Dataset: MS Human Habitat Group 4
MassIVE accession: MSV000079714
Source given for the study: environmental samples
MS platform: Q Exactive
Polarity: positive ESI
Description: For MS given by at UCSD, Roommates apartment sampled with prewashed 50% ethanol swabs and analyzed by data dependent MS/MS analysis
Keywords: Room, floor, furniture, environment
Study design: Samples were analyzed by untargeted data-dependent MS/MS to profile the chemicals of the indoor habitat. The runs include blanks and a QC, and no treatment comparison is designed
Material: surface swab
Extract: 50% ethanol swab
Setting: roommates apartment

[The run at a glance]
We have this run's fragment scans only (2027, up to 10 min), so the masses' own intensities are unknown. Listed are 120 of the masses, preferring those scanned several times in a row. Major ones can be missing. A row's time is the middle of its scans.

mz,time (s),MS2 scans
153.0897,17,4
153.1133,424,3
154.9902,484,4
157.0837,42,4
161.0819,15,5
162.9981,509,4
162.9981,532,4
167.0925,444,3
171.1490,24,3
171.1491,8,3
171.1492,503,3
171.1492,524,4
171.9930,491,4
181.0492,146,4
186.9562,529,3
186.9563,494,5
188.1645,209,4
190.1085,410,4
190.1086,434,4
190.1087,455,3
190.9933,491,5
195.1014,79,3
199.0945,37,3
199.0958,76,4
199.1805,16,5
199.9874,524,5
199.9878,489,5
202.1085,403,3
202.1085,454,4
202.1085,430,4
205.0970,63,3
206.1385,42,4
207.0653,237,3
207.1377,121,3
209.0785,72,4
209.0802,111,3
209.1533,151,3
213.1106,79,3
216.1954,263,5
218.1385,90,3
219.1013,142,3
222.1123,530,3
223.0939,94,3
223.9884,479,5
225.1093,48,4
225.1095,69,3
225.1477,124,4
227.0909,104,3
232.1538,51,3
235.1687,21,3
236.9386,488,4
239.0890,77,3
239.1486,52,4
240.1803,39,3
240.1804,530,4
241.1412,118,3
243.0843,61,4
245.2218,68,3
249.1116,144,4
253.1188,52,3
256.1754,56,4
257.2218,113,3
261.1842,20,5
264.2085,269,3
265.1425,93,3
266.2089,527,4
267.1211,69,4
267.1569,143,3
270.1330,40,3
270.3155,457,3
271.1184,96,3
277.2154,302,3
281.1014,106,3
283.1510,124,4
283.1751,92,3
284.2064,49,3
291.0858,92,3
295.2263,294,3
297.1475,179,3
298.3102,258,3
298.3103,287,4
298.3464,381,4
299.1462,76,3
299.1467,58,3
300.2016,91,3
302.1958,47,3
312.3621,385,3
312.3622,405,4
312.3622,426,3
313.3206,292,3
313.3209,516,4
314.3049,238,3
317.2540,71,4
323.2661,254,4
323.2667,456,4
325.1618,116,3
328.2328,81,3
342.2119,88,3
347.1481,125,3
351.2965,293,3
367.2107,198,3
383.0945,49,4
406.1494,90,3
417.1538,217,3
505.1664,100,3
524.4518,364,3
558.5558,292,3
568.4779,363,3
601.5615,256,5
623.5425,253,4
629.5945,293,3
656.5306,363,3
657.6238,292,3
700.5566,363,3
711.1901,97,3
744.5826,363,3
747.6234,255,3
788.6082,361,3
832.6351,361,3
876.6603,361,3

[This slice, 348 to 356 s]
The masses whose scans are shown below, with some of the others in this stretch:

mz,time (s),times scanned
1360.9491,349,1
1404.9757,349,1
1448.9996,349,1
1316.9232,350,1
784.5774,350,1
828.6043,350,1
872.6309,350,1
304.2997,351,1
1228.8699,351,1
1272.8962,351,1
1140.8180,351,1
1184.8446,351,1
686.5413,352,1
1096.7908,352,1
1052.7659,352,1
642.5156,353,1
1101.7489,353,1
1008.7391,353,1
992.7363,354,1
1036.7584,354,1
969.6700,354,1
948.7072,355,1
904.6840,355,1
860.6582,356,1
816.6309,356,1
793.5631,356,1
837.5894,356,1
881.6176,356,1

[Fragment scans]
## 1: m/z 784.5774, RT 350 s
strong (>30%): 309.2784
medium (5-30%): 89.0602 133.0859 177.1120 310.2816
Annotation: Ion C40H82NO13+, likely [M+NH4]+ of C40H78O13; structure open.
Peaks:
309.2784 C20H37O2+
177.1120 C8H17O4+
133.0859 C6H13O3+
89.0602 C4H9O2+
Ranked candidates for C40H78O13 [M+NH4]+:
CCCCCCCCC=CCCCCCCCC(=O)OCCOCCOCCOCCOCCOCCOCCOCCOCCOCCOCCO (in silico): 20%
none of these: 80%

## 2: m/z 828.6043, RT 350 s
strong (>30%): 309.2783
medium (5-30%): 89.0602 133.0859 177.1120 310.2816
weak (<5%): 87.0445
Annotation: [M+NH4]+ of C42H82O14; a weak lead is CCCCCCCCC=CCCCCCCCC(=O)OCCOCCOCCOCCOCCOCCOCCOCCOCCOCCOCCOCCO or something close to it.
Peaks:
309.2783 C20H37O2+
177.1120 C8H17O4+
133.0859 C6H13O3+
89.0602 C4H9O2+
87.0445 C4H7O2+

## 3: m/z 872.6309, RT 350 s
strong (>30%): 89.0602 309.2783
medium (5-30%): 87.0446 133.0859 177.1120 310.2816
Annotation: Ion C44H90NO15+, likely [M+NH4]+ of C44H86O15; structure open.
Peaks:
309.2783 C20H37O2+
177.1120 C8H17O4+
133.0859 C6H13O3+
89.0602 C4H9O2+
87.0446 C4H7O2+
Ranked candidates for C44H86O15 [M+NH4]+:
CCCCCCCCC=CCCCCCCCC(=O)OCCOCCOCCOCCOCCOCCOCCOCCOCCOCCOCCOCCOCCO (in silico): 20%
none of these: 80%

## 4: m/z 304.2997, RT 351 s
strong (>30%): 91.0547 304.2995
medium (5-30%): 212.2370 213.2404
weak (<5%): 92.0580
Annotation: [M]+ of C21H38N: Benzododecinium, CCCCCCCCCCCC[N+](C)(C)Cc1ccccc1, or an isomer much like it.
Peaks:
304.2995 C21H38N+ (precursor)
212.2370 C14H30N+ loss of C7H8
91.0547 C7H7+

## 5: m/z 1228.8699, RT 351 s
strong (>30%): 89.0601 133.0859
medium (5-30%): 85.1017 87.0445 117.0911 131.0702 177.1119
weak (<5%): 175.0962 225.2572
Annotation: Ion C60H126NO23+, likely [M+NH4]+ of C60H122O23; structure open.
Peaks:
225.2572 C16H33+
177.1119 C8H17O4+
175.0962 C8H15O4+
133.0859 C6H13O3+
131.0702 C6H11O3+
117.0911 C6H13O2+
89.0601 C4H9O2+
87.0445 C4H7O2+
85.1017 C6H13+
Ranked candidates for C60H122O23 [M+NH4]+:
CCCCCCCCCCCCCCCCOCCOCCOCCOCCOCCOCCOCCOCCOCCOCCOCCOCCOCCOCCOCCOCCOCCOCCOCCOCCOCCOCCO: 34%
CCCCCCCCCCCCCCC(C)OCCOCCOCCOCCOCCOCCOCCOCCOCCOCCOCCOCCOCCOCCOCCOCCOCCOCCOCCOCCOCCOCCO (in silico): 3%
none of these: 63%

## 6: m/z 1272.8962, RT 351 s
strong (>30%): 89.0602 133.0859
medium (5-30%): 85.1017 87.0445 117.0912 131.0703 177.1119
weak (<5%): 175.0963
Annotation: [M+NH4]+ of C62H126O24; a weak lead is CCCCCCCCCCCCCCCCOCCOCCOCCOCCOCCOCCOCCOCCOCCOCCOCCOCCOCCOCCOCCOCCOCCOCCOCCOCCOCCOCCOCCO or something close to it.
Peaks:
177.1119 C8H17O4+
175.0963 C8H15O4+
133.0859 C6H13O3+
131.0703 C6H11O3+
117.0912 C6H13O2+
89.0602 C4H9O2+
87.0445 C4H7O2+
85.1017 C6H13+
Ranked candidates for C62H126O24 [M+NH4]+:
CCCCCCCCCCCCCCCCOCCOCCOCCOCCOCCOCCOCCOCCOCCOCCOCCOCCOCCOCCOCCOCCOCCOCCOCCOCCOCCOCCOCCO: 34%
none of these: 66%

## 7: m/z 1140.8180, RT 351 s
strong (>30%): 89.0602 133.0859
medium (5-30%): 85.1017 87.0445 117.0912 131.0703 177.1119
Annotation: [M+NH4]+ of C56H114O21; a weak lead is Polyethylene glycol cetyl ether, CCCCCCCCCCCCCCCCOCCOCCOCCOCCOCCOCCOCCOCCOCCOCCOCCOCCOCCOCCOCCOCCOCCOCCOCCOCCO or something close to it.
Peaks:
177.1119 C8H17O4+
133.0859 C6H13O3+
131.0703 C6H11O3+
117.0912 C6H13O2+
89.0602 C4H9O2+
87.0445 C4H7O2+
85.1017 C6H13+
Ranked candidates for C56H114O21 [M+NH4]+:
Polyethylene glycol cetyl ether, CCCCCCCCCCCCCCCCOCCOCCOCCOCCOCCOCCOCCOCCOCCOCCOCCOCCOCCOCCOCCOCCOCCOCCOCCOCCO: 37%
none of these: 63%

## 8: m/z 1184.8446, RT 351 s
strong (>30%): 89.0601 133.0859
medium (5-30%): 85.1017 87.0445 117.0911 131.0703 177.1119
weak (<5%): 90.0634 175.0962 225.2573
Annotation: Ion C58H122NO22+, likely [M+NH4]+ of C58H118O22; structure open.
Peaks:
225.2573 C16H33+
177.1119 C8H17O4+
175.0962 C8H15O4+
133.0859 C6H13O3+
131.0703 C6H11O3+
117.0911 C6H13O2+
89.0601 C4H9O2+
87.0445 C4H7O2+
85.1017 C6H13+
Ranked candidates for C58H118O22 [M+NH4]+:
CCCCCCCCCCCCCCCCOCCOCCOCCOCCOCCOCCOCCOCCOCCOCCOCCOCCOCCOCCOCCOCCOCCOCCOCCOCCOCCO: 21%
none of these: 79%

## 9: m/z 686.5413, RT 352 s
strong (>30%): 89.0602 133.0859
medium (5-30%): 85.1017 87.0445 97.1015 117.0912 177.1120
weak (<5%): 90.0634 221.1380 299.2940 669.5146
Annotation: [M+NH4]+ of C35H72O11; a weak lead is CCCCCCCCCCCCCCCOCCOCCOCCOCCOCCOCCOCCOCCOCCOCCO or something close to it.
Peaks:
669.5146 C35H73O11+ loss of NH3
299.2940 C19H39O2+
221.1380 C10H21O5+
177.1120 C8H17O4+
133.0859 C6H13O3+
117.0912 C6H13O2+
97.1015 C7H13+
89.0602 C4H9O2+
87.0445 C4H7O2+
85.1017 C6H13+
Ranked candidates for C35H72O11 [M+NH4]+:
CCCCCCCCCCCCCCCOCCOCCOCCOCCOCCOCCOCCOCCOCCOCCO: 40%
none of these: 60%

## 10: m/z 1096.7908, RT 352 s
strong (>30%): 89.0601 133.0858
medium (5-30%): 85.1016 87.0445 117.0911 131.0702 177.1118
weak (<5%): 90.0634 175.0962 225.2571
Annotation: [M+NH4]+ of C54H110O20; a weak lead is CCCCCCCCCCCCCCCCOCCOCCOCCOCCOCCOCCOCCOCCOCCOCCOCCOCCOCCOCCOCCOCCOCCOCCOCCO or something close to it.
Peaks:
225.2571 C16H33+
177.1118 C8H17O4+
175.0962 C8H15O4+
133.0858 C6H13O3+
131.0702 C6H11O3+
117.0911 C6H13O2+
89.0601 C4H9O2+
87.0445 C4H7O2+
85.1016 C6H13+
Ranked candidates for C54H110O20 [M+NH4]+:
CCCCCCCCCCCCCCCCOCCOCCOCCOCCOCCOCCOCCOCCOCCOCCOCCOCCOCCOCCOCCOCCOCCOCCOCCO: 36%
none of these: 64%

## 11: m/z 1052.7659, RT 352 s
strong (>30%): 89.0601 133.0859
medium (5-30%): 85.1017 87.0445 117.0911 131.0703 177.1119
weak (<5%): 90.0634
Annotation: [M+NH4]+ of C52H106O19; a weak lead is CCCCCCCCCCCCCCCCOCCOCCOCCOCCOCCOCCOCCOCCOCCOCCOCCOCCOCCOCCOCCOCCOCCOCCO or something close to it. Class: Organooxygen compounds.
Peaks:
177.1119 C8H17O4+
133.0859 C6H13O3+
131.0703 C6H11O3+
117.0911 C6H13O2+
89.0601 C4H9O2+
87.0445 C4H7O2+
85.1017 C6H13+

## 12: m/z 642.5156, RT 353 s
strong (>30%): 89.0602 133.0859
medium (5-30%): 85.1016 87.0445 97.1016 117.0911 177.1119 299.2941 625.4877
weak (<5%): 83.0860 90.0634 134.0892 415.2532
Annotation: [M+NH4]+ of C33H68O10; a weak lead is CCCCCCCCCCCCCCCOCCOCCOCCOCCOCCOCCOCCOCCOCCO or something close to it. Class: Organooxygen compounds.
Peaks:
625.4877 C33H69O10+ loss of NH3
415.2532 C18H39O10+
299.2941 C19H39O2+
177.1119 C8H17O4+
133.0859 C6H13O3+
117.0911 C6H13O2+
97.1016 C7H13+
89.0602 C4H9O2+
87.0445 C4H7O2+
85.1016 C6H13+
83.0860 C6H11+

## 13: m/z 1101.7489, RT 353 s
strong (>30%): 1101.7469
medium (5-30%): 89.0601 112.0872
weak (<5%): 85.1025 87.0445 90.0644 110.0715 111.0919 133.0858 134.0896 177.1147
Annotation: Comes out with scan 10, and the two masses fit one molecule, C54H110O20, as [M+NH4]+ there and [M+Na]+ here. That would make the ion C54H110NaO20+.

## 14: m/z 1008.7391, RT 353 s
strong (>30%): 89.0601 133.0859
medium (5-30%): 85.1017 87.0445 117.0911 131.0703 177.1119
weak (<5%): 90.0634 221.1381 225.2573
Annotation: [M+NH4]+ of C50H102O18; a weak lead is CCCCCCCCCCCCCCCCOCCOCCOCCOCCOCCOCCOCCOCCOCCOCCOCCOCCOCCOCCOCCOCCOCCO or something close to it.
Peaks:
225.2573 C16H33+
221.1381 C10H21O5+
177.1119 C8H17O4+
133.0859 C6H13O3+
131.0703 C6H11O3+
117.0911 C6H13O2+
89.0601 C4H9O2+
87.0445 C4H7O2+
85.1017 C6H13+

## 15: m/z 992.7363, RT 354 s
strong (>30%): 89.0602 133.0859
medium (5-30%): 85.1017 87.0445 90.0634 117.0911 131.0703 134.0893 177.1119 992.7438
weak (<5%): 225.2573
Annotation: Fragments with one fitting formula: 133.0859 C6H13O3+, 131.0703 C6H11O3+, 117.0911 C6H13O2+, 89.0602 C4H9O2+, 87.0445 C4H7O2+, 85.1017 C6H13+. Possible markers: 133.0859 (polyethylene glycol unit), 89.0602 (polyethylene glycol unit).

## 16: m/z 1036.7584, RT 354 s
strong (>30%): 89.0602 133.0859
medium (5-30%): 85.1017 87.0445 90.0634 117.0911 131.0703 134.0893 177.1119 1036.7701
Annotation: Fragments with one fitting formula: 133.0859 C6H13O3+, 131.0703 C6H11O3+, 117.0911 C6H13O2+, 89.0602 C4H9O2+, 87.0445 C4H7O2+, 85.1017 C6H13+. Possible markers: 133.0859 (polyethylene glycol unit), 89.0602 (polyethylene glycol unit).

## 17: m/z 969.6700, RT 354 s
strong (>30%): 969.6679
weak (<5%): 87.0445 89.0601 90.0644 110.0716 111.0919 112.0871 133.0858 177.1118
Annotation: Ion C48H98NaO17+, likely [M+Na]+ of C48H98O17; structure open. This ion alone may not settle the call.
Peaks:
969.6679 C48H98NaO17+ (precursor)
177.1118 C8H17O4+
133.0858 C6H13O3+
89.0601 C4H9O2+
87.0445 C4H7O2+

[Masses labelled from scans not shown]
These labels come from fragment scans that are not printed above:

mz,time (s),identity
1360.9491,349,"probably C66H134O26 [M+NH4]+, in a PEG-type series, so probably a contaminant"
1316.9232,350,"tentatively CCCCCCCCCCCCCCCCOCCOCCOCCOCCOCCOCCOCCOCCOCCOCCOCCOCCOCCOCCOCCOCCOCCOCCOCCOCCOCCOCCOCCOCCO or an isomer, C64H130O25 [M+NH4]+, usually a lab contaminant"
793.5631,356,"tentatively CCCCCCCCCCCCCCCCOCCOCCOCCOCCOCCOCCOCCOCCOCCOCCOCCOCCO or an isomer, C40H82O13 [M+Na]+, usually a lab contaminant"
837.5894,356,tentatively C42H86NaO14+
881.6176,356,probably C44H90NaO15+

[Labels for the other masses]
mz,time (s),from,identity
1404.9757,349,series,"probably a PEG-type polymer or detergent, in a series 44.026 Da apart in neutral mass"
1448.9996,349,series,"probably a PEG-type polymer or detergent, in a series 44.026 Da apart in neutral mass"
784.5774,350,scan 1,probably C40H78O13 [M+NH4]+
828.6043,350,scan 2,"tentatively CCCCCCCCC=CCCCCCCCC(=O)OCCOCCOCCOCCOCCOCCOCCOCCOCCOCCOCCOCCO or an isomer, C42H82O14 [M+NH4]+, usually a lab contaminant"
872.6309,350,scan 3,probably C44H86O15 [M+NH4]+
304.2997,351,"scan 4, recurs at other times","Benzododecinium or an isomer, C21H38N [M]+, usually a lab contaminant (perhaps background, or a peak's tail)"
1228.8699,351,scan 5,"probably C60H122O23 [M+NH4]+, in a PEG-type series, so probably a contaminant"
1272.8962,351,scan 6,"tentatively CCCCCCCCCCCCCCCCOCCOCCOCCOCCOCCOCCOCCOCCOCCOCCOCCOCCOCCOCCOCCOCCOCCOCCOCCOCCOCCOCCOCCO or an isomer, C62H126O24 [M+NH4]+, usually a lab contaminant"
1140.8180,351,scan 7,"tentatively Polyethylene glycol cetyl ether or an isomer, C56H114O21 [M+NH4]+, usually a lab contaminant"
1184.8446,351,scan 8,"probably C58H118O22 [M+NH4]+, in a PEG-type series, so probably a contaminant"
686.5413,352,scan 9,"tentatively CCCCCCCCCCCCCCCOCCOCCOCCOCCOCCOCCOCCOCCOCCOCCO or an isomer, C35H72O11 [M+NH4]+, usually a lab contaminant"
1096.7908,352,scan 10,"tentatively CCCCCCCCCCCCCCCCOCCOCCOCCOCCOCCOCCOCCOCCOCCOCCOCCOCCOCCOCCOCCOCCOCCOCCOCCO or an isomer, C54H110O20 [M+NH4]+, usually a lab contaminant"
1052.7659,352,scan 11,"tentatively CCCCCCCCCCCCCCCCOCCOCCOCCOCCOCCOCCOCCOCCOCCOCCOCCOCCOCCOCCOCCOCCOCCOCCO or an isomer, C52H106O19 [M+NH4]+, usually a lab contaminant"
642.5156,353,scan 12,"tentatively CCCCCCCCCCCCCCCOCCOCCOCCOCCOCCOCCOCCOCCOCCO or an isomer, C33H68O10 [M+NH4]+, usually a lab contaminant"
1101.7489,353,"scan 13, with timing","probably [M+Na]+ of the molecule that gives 1096.7908 (C54H110O20), usually a lab contaminant"
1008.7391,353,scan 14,"tentatively CCCCCCCCCCCCCCCCOCCOCCOCCOCCOCCOCCOCCOCCOCCOCCOCCOCCOCCOCCOCCOCCOCCO or an isomer, C50H102O18 [M+NH4]+, usually a lab contaminant"
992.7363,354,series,"probably a PEG-type polymer or detergent, in a series 44.026 Da apart in neutral mass"
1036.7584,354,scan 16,unassigned
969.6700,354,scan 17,probably C48H98O17 [M+Na]+
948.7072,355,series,"probably a PEG-type polymer or detergent, in a series 44.026 Da apart in neutral mass"
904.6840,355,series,"probably a PEG-type polymer or detergent, in a series 44.026 Da apart in neutral mass"
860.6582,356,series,"probably a PEG-type polymer or detergent, in a series 44.026 Da apart in neutral mass"
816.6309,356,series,"probably a PEG-type polymer or detergent, in a series 44.026 Da apart in neutral mass"

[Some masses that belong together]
- At 352 s, 2 masses probably come from one molecule, tentatively CCCCCCCCCCCCCCCCOCCOCCOCCOCCOCCOCCOCCOCCOCCOCCOCCOCCOCCOCCOCCOCCOCCOCCOCCO or an isomer (C54H110O20), usually a lab contaminant: 1096.7908 [M+NH4]+ and 1101.7489 [M+Na]+.